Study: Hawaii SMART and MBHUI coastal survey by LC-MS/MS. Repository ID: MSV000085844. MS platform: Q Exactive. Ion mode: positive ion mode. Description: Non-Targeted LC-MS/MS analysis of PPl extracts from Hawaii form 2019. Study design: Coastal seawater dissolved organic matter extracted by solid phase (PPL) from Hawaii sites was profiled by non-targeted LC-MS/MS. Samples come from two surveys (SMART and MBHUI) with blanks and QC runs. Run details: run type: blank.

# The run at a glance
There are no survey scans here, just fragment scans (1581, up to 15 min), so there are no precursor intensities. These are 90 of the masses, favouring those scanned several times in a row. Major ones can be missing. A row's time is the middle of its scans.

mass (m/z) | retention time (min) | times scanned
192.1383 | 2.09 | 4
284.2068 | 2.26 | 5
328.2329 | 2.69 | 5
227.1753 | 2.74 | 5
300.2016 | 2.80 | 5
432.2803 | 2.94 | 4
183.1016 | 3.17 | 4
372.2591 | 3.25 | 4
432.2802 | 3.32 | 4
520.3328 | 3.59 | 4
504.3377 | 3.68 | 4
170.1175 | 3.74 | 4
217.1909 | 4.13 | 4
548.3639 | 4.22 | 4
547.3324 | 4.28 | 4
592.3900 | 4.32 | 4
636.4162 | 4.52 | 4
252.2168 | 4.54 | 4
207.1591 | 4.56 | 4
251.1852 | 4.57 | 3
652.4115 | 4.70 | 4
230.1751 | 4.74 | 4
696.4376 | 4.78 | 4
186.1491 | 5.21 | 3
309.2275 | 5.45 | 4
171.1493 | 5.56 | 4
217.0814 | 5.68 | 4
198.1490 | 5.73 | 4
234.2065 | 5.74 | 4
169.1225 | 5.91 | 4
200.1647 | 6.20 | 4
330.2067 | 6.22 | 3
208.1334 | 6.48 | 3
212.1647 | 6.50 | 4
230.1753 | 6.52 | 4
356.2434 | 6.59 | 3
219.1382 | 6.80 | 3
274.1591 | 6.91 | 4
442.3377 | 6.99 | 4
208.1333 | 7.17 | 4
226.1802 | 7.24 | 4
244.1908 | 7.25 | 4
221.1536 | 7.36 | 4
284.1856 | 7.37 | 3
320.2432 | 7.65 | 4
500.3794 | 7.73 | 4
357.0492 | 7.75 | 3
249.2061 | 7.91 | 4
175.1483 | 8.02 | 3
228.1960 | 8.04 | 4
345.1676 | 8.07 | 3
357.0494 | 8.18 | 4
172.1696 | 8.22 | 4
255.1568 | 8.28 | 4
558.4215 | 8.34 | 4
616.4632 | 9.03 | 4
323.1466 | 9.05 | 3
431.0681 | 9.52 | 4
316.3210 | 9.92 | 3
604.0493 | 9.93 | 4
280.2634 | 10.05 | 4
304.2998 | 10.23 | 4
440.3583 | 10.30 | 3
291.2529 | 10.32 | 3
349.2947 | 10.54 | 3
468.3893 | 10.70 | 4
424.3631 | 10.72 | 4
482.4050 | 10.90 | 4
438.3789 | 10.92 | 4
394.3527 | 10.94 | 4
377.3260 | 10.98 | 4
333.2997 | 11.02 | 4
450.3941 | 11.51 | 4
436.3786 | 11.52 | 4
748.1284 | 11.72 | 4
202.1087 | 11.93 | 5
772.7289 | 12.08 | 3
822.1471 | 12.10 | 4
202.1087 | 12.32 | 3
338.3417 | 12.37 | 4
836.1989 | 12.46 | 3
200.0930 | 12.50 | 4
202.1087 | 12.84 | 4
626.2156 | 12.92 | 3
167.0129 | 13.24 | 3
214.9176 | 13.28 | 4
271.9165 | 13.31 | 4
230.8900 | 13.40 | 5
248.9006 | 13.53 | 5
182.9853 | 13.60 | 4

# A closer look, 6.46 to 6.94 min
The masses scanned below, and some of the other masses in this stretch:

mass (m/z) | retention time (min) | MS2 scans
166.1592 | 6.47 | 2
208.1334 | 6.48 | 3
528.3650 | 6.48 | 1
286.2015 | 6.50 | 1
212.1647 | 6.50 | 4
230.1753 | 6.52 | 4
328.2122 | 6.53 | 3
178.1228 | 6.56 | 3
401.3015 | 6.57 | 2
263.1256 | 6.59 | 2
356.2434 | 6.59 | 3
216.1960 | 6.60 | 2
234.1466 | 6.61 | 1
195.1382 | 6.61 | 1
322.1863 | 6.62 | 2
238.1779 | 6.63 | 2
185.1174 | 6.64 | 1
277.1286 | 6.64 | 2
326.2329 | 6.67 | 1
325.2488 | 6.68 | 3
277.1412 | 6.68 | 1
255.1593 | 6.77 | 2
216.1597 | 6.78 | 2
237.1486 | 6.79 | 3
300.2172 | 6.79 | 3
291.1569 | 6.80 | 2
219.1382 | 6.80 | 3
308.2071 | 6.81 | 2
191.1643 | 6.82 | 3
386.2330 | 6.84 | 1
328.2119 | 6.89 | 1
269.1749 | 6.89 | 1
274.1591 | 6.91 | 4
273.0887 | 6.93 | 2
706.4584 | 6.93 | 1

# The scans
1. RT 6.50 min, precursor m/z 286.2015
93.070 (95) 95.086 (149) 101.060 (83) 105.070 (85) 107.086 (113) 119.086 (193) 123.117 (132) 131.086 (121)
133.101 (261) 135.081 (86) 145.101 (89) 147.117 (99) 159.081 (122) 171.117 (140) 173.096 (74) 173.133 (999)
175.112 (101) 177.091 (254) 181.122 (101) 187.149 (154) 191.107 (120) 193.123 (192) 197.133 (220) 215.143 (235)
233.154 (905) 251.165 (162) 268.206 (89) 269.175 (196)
Composition C15H28NO4+; not identified further.
Fragment ions: 93.070 C7H9+ (loss of C8H19NO4); 95.086 C7H11+ (loss of C8H17NO4); 101.060 C5H9O2+ (loss of C10H19NO2); 105.070 C8H9+; 107.086 C8H11+ (loss of C7H17NO4); 119.086 C9H11+; 123.117 C9H15+ (loss of C6H13NO4); 131.086 C10H11+; 133.101 C10H13+; 135.081 C9H11O+; 145.101 C11H13+; 147.117 C11H15+; 171.117 C13H15+; 173.096 C12H13O+; 173.133 C13H17+; 175.112 C12H15O+; 181.122 C11H17O2+ (loss of C4H11NO2); 187.149 C14H19+; 191.107 C12H15O2+; 193.123 C12H17O2+; 197.133 C15H17+; 215.143 C15H19O+; 233.154 C15H21O2+ (loss of 2 H2O + NH3); 251.165 C15H23O3+ (loss of H2O + NH3); 269.175 C15H25O4+ (loss of NH3)

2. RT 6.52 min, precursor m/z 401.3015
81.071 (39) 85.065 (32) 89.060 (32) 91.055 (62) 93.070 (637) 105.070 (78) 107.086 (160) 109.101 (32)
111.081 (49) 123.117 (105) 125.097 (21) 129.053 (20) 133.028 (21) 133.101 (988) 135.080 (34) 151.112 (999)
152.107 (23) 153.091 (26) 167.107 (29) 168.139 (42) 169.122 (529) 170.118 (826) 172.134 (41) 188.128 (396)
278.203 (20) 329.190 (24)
Candidate ion formulas, none certain: C21H41N2O5+ 0.65. The first would be C21H40N2O5 as [M+H]+. Assuming C21H41N2O5+: assigned ions: 188.128 C9H18NO3+, 172.134 C9H18NO2+, 170.118 C9H16NO2+, 169.122 C10H17O2+, 168.139 C10H18NO+, 151.112 C10H15O+, 133.101 C10H13+, 123.117 C9H15+, 111.081 C7H11O+, 107.086 C8H11+, 105.070 C8H9+, 93.070 C7H9+, 91.055 C7H7+.

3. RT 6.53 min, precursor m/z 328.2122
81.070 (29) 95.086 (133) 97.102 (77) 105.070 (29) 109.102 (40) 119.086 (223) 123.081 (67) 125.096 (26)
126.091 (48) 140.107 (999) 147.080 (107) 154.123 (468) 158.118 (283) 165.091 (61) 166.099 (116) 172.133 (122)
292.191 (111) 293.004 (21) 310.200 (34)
Composition C17H30NO5+; not identified further.
Fragment ions: 95.086 C7H11+; 97.102 C7H13+; 109.102 C8H13+; 119.086 C9H11+; 123.081 C8H11O+; 126.091 C7H12NO+; 140.107 C8H14NO+ (loss of C9H16O4); 147.080 C10H11O+; 154.123 C9H16NO+ (loss of C8H14O4); 158.118 C8H16NO2+ (loss of C9H14O3); 165.091 C10H13O2+ (loss of C7H17NO3); 166.099 C10H14O2+•; 172.133 C9H18NO2+ (loss of C8H12O3); 292.191 C17H26NO3+ (loss of 2 H2O)

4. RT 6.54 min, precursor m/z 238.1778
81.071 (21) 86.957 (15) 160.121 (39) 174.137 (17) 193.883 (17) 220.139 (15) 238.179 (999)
Composition C12H25NNaO2+; not identified further. This ion alone may not settle the call.

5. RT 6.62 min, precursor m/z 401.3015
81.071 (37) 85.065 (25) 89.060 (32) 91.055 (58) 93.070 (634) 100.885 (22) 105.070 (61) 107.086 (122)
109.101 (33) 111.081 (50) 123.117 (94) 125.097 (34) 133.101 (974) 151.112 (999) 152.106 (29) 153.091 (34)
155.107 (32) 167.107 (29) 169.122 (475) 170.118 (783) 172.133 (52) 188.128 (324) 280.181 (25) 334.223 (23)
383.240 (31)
Candidate ion formulas, none certain: C21H41N2O5+ 0.74. The first would be C21H40N2O5 as [M+H]+. Assuming C21H41N2O5+: fragment formulas: 188.128 C9H18NO3+, 172.133 C9H18NO2+, 170.118 C9H16NO2+, 169.122 C10H17O2+, 151.112 C10H15O+, 133.101 C10H13+, 123.117 C9H15+, 111.081 C7H11O+, 107.086 C8H11+, 105.070 C8H9+, 93.070 C7H9+, 91.055 C7H7+.

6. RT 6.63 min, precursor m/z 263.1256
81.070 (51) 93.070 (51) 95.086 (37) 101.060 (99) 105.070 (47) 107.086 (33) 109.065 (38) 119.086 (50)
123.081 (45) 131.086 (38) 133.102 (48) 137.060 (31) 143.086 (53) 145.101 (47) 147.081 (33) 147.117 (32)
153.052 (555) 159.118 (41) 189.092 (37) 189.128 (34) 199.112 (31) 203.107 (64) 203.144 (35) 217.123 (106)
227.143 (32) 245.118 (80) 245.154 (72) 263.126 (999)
Composition C13H20NaO4+; not identified further. This ion alone may not settle the call.
Fragment ions: 81.070 C6H9+ (loss of C7H11NaO4); 93.070 C7H9+ (loss of C6H11NaO4); 95.086 C7H11+ (loss of C6H9NaO4); 101.060 C5H9O2+ (loss of C8H11NaO2); 105.070 C8H9+ (loss of C5H11NaO4); 107.086 C8H11+ (loss of C5H9NaO4); 109.065 C7H9O+ (loss of C6H11NaO3); 119.086 C9H11+ (loss of C4H9NaO4); 123.081 C8H11O+ (loss of C5H9NaO3); 131.086 C10H11+; 133.102 C10H13+ (loss of C3H7NaO4); 137.060 C8H9O2+ (loss of C5H11NaO2); 143.086 C11H11+; 145.101 C11H13+; 147.081 C10H11O+; 147.117 C11H15+ (loss of C2H5NaO4); 153.052 C6H10NaO3+ (loss of C7H10O); 159.118 C12H15+; 189.092 C12H13O2+; 189.128 C13H17O+; 203.107 C13H15O2+; 263.126 precursor

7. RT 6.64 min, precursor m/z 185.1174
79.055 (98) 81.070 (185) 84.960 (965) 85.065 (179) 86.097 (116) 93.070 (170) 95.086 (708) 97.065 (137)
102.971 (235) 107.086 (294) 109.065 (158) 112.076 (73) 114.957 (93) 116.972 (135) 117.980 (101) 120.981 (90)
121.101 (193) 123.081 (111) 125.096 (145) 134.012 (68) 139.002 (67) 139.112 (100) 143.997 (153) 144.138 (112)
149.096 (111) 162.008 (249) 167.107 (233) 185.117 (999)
Neutral losses: H2O to 167.107, 2 H2O to 149.096, C2H4O2 to 125.096, CH2O2 + H2O to 121.101. Low-mass fragments fit 125.096 C8H13O+, 123.081 C8H11O+, 121.101 C9H13+, 112.076 C6H10NO+, 109.065 C7H9O+, 107.086 C8H11+, 97.065 C6H9O+, 95.086 C7H11+, 93.070 C7H9+, 85.065 C5H9O+, 81.070 C6H9+, 79.055 C6H7+.

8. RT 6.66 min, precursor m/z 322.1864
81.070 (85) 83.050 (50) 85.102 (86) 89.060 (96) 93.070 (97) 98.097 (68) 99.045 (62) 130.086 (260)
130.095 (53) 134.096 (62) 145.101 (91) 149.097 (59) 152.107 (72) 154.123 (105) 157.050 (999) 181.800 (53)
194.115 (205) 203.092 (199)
Best ion formula, uncertain: C14H28NO7+. This scan alone may not settle the call.
Fragment ions: 81.070 C6H9+; 83.050 C5H7O+; 85.102 C6H13+; 89.060 C4H9O2+; 93.070 C7H9+; 99.045 C5H7O2+; 145.101 C11H13+; 149.097 C10H13O+; 152.107 C9H14NO+; 154.123 C9H16NO+ (loss of C5H12O6); 157.050 C7H9O4+; 203.092 C9H15O5+ (loss of C5H13NO2)

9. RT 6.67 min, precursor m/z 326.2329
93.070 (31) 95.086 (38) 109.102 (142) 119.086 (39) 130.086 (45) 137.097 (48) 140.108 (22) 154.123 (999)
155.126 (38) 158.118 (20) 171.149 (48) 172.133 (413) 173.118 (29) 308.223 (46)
Likely formula C18H31NO4 ([M+H]+, ion C18H32NO4+).
Fragment ions: 109.102 C8H13+; 130.086 C6H12NO2+ (loss of C12H20O2); 137.097 C9H13O+ (loss of C9H19NO3); 154.123 C9H16NO+ (loss of C9H16O3); 172.133 C9H18NO2+ (loss of C9H14O2); 308.223 C18H30NO3+ (loss of H2O)

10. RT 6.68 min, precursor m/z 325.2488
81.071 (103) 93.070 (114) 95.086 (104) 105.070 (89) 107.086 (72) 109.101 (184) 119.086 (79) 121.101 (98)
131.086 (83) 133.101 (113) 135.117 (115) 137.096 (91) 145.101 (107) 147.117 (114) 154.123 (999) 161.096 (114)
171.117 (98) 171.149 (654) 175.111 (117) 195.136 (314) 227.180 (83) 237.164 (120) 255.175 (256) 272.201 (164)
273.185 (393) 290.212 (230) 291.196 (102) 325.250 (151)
Best ion formula, uncertain: C18H33N2O3+. This scan alone may not settle the call.
Fragment ions: 81.071 C6H9+; 93.070 C7H9+; 95.086 C7H11+; 105.070 C8H9+; 107.086 C8H11+; 109.101 C8H13+; 119.086 C9H11+; 121.101 C9H13+; 131.086 C10H11+; 133.101 C10H13+ (loss of C8H20N2O3); 135.117 C10H15+ (loss of C8H18N2O3); 137.096 C9H13O+ (loss of C9H20N2O2); 145.101 C11H13+; 147.117 C11H15+ (loss of C7H18N2O3); 154.123 C9H16NO+ (loss of C9H17NO2); 161.096 C11H13O+; 171.117 C13H15+; 171.149 C9H19N2O+ (loss of C9H14O2); 175.111 C12H15O+; 227.180 C17H23+; 272.201 C18H26NO+ (loss of 2 H2O + NH3); 290.212 C18H28NO2+ (loss of H2O + NH3); 325.250 precursor

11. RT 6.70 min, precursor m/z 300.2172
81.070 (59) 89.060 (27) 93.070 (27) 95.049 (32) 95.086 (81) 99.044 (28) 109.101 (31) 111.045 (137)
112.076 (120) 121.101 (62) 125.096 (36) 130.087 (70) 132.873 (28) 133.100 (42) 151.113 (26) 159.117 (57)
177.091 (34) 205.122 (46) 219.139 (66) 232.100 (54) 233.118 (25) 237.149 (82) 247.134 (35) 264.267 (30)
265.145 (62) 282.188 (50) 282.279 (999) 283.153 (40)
Composition C16H30NO4+; not identified further. This scan alone may not settle the call.

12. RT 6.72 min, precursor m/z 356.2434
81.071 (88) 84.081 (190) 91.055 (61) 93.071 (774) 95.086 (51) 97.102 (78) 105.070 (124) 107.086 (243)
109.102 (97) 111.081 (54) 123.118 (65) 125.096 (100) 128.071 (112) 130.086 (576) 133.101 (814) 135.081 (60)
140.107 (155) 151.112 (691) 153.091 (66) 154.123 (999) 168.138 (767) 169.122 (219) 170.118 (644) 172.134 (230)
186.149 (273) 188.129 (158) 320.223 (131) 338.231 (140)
Composition C19H34NO5+; not identified further.
Fragment ions: 81.071 C6H9+; 84.081 C5H10N+; 91.055 C7H7+; 93.071 C7H9+; 95.086 C7H11+; 97.102 C7H13+; 105.070 C8H9+; 107.086 C8H11+; 109.102 C8H13+; 111.081 C7H11O+; 123.118 C9H15+; 125.096 C8H13O+; 128.071 C6H10NO2+; 130.086 C6H12NO2+; 133.101 C10H13+; 135.081 C9H11O+; 140.107 C8H14NO+; 151.112 C10H15O+; 153.091 C9H13O2+; 154.123 C9H16NO+; 168.138 C10H18NO+ (loss of C9H16O4); 169.122 C10H17O2+ (loss of C9H17NO3); 170.118 C9H16NO2+ (loss of C10H18O3); 172.134 C9H18NO2+ (loss of C10H16O3); 186.149 C10H20NO2+ (loss of C9H14O3); 188.129 C9H18NO3+ (loss of C10H16O2); 320.223 C19H30NO3+ (loss of 2 H2O)

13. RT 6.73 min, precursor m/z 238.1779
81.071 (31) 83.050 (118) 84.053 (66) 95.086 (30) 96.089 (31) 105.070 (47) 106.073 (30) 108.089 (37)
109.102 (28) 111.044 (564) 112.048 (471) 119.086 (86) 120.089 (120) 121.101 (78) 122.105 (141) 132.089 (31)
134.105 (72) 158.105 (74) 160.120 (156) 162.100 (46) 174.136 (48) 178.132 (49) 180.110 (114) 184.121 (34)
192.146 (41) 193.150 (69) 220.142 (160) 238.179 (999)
Composition C12H25NNaO2+; not identified further. This ion alone may not settle the call.

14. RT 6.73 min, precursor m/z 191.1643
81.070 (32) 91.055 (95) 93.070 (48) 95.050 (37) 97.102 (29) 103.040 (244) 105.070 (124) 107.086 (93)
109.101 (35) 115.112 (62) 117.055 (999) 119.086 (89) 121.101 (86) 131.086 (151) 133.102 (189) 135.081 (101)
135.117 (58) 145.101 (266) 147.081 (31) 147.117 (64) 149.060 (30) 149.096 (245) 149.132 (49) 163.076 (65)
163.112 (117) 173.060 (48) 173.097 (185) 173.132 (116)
Best ion formula, uncertain: C10H23O3+. This spectrum alone may not be enough to confirm it. Some main peaks are unassigned, so the spectrum may be mixed.

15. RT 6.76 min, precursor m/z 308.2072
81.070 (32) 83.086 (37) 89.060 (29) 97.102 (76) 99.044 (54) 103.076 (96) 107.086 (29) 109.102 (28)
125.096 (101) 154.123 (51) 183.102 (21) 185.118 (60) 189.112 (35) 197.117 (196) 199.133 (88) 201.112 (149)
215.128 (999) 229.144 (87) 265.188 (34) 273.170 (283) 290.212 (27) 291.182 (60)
Likely formula C14H26O6 ([M+NH4]+, ion C14H30NO6+). Class: Hydroxy acids and derivatives.
Chance of each structure for C14H26O6 [M+NH4]+: COCCOCCOC(=O)CCCCCCCC(=O)O (in silico), p=13%; not listed, p=87%
Fragment ions: 97.102 C7H13+; 99.044 C5H7O2+; 103.076 C5H11O2+; 125.096 C8H13O+; 154.123 C9H16NO+; 197.117 C11H17O3+; 199.133 C11H19O3+; 215.128 C11H19O4+; 229.144 C12H21O4+; 273.170 C14H25O5+ (loss of H2O + NH3); 291.182 C14H27O6+ (loss of NH3)

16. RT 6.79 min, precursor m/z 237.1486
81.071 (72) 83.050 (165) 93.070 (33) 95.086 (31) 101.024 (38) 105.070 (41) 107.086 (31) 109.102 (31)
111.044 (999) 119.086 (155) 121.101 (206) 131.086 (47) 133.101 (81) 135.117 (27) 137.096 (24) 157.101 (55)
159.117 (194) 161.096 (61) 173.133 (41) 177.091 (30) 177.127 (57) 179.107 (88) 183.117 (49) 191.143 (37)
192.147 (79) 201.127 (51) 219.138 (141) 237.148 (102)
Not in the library, but it fragments like 7-methylidene-10-oxo-4-propan-2-ylundec-5-enoic acid (C=C(C=CC(CCC(=O)O)C(C)C)CCC(C)=O) offset by -16.0313 = -CH4. (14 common, 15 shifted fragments) So [M+H]+ of C14H20O3. Treat the relationship as a lead only.
Fragment ions: 81.071 C6H9+ (loss of C8H12O3); 93.070 C7H9+ (loss of C7H12O3); 95.086 C7H11+ (loss of C7H10O3); 105.070 C8H9+ (loss of C6H12O3); 107.086 C8H11+ (loss of C6H10O3); 109.102 C8H13+ (loss of C6H8O3); 111.044 C6H7O2+ (loss of C8H14O); 119.086 C9H11+ (loss of C5H10O3); 121.101 C9H13+ (loss of C5H8O3); 131.086 C10H11+ (loss of C4H10O3); 133.101 C10H13+ (loss of C4H8O3); 135.117 C10H15+ (loss of C4H6O3); 137.096 C9H13O+ (loss of C5H8O2); 157.101 C12H13+; 159.117 C12H15+ (loss of C2H6O3); 161.096 C11H13O+ (loss of C3H8O2); 173.133 C13H17+ (loss of CH2O2 + H2O); 177.127 C12H17O+ (loss of C2H4O2); 179.107 C11H15O2+ (loss of C3H6O); 183.117 C14H15+ (loss of 3 H2O); 201.127 C14H17O+ (loss of 2 H2O); 219.138 C14H19O2+ (loss of H2O); 237.148 precursor

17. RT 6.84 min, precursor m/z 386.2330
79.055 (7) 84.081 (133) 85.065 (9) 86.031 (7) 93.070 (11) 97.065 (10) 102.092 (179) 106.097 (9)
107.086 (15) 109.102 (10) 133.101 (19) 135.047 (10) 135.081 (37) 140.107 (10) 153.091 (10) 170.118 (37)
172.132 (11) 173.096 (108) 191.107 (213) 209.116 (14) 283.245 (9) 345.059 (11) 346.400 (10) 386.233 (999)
Best ion formula, uncertain: C23H32NO4+.
Chance of each structure for C23H31NO4 [M+H]+: CN(C)CC(O)COc1ccc(C(C)(C)c2ccc(OCC3CO3)cc2)cc1, p=17%; not listed, p=83%
Fragment ions: 84.081 C5H10N+; 85.065 C5H9O+; 93.070 C7H9+; 97.065 C6H9O+; 102.092 C5H12NO+; 107.086 C8H11+; 109.102 C8H13+; 133.101 C10H13+; 135.081 C9H11O+; 140.107 C8H14NO+; 153.091 C9H13O2+; 170.118 C9H16NO2+; 173.096 C12H13O+; 191.107 C12H15O2+ (loss of C11H17NO2); 386.233 precursor

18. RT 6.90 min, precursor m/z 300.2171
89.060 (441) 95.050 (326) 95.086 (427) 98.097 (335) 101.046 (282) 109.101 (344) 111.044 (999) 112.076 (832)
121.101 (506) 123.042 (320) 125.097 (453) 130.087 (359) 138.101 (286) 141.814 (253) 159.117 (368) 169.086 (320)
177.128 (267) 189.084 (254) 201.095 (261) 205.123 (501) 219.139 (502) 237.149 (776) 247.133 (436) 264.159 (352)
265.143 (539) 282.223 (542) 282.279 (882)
Best ion formula, uncertain: C16H30NO4+.
Fragment ions: 95.050 C6H7O+; 95.086 C7H11+; 98.097 C6H12N+; 109.101 C8H13+ (loss of C8H17NO4); 111.044 C6H7O2+ (loss of C10H23NO2); 112.076 C6H10NO+ (loss of C10H20O3); 121.101 C9H13+ (loss of C7H17NO4); 125.097 C8H13O+ (loss of C8H17NO3); 130.087 C6H12NO2+ (loss of C10H18O2); 159.117 C12H15+; 169.086 C9H13O3+ (loss of C7H17NO); 205.123 C13H17O2+; 219.139 C14H19O2+; 237.149 C14H21O3+

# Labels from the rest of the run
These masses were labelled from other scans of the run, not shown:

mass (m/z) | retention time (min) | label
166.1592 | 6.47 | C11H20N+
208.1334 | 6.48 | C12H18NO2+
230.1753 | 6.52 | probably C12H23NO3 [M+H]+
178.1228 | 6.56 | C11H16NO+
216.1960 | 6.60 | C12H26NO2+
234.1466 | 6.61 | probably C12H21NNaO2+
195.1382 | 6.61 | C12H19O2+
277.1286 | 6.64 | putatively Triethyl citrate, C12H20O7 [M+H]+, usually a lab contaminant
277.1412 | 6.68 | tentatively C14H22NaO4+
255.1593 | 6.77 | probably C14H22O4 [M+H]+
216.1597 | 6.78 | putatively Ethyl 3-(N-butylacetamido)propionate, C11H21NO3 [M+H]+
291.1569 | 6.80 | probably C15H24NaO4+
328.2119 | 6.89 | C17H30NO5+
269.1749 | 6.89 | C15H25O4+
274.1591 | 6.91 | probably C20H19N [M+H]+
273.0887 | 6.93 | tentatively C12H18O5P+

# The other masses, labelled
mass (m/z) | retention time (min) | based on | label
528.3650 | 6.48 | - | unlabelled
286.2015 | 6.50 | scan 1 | C15H28NO4+
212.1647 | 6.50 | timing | probably [M+H-H2O]+ of the molecule that gives 230.1753 (C12H23NO3)
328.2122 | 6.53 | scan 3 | C17H30NO5+
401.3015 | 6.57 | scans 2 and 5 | unlabelled
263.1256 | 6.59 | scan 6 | probably C13H20NaO4+
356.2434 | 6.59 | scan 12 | C19H34NO5+
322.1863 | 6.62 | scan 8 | tentatively C14H28NO7+
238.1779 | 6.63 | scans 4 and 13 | probably C12H25NNaO2+
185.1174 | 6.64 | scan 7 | unlabelled
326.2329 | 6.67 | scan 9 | probably C18H31NO4 [M+H]+
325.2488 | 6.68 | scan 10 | tentatively C18H33N2O3+
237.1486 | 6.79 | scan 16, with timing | probably [M+H-H2O]+ of the molecule that gives 255.1593 (C14H22O4)
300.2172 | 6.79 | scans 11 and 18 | probably C16H30NO4+
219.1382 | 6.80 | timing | probably [M+H-2H2O]+ of the molecule that gives 255.1593 (C14H22O4)
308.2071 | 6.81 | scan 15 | probably C14H26O6 [M+NH4]+
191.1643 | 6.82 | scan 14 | tentatively C10H23O3+ (the spectrum may be mixed)
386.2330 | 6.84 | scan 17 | tentatively C23H32NO4+
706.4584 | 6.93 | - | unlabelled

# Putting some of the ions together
- At 6.52 min, 2 masses probably come from one molecule, C12H23NO3: 230.1753 [M+H]+ and 212.1647 [M+H-H2O]+.
- At 6.77 min, 3 masses probably come from one molecule, C14H22O4: 255.1593 [M+H]+, 237.1486 [M+H-H2O]+ and 219.1382 [M+H-2H2O]+.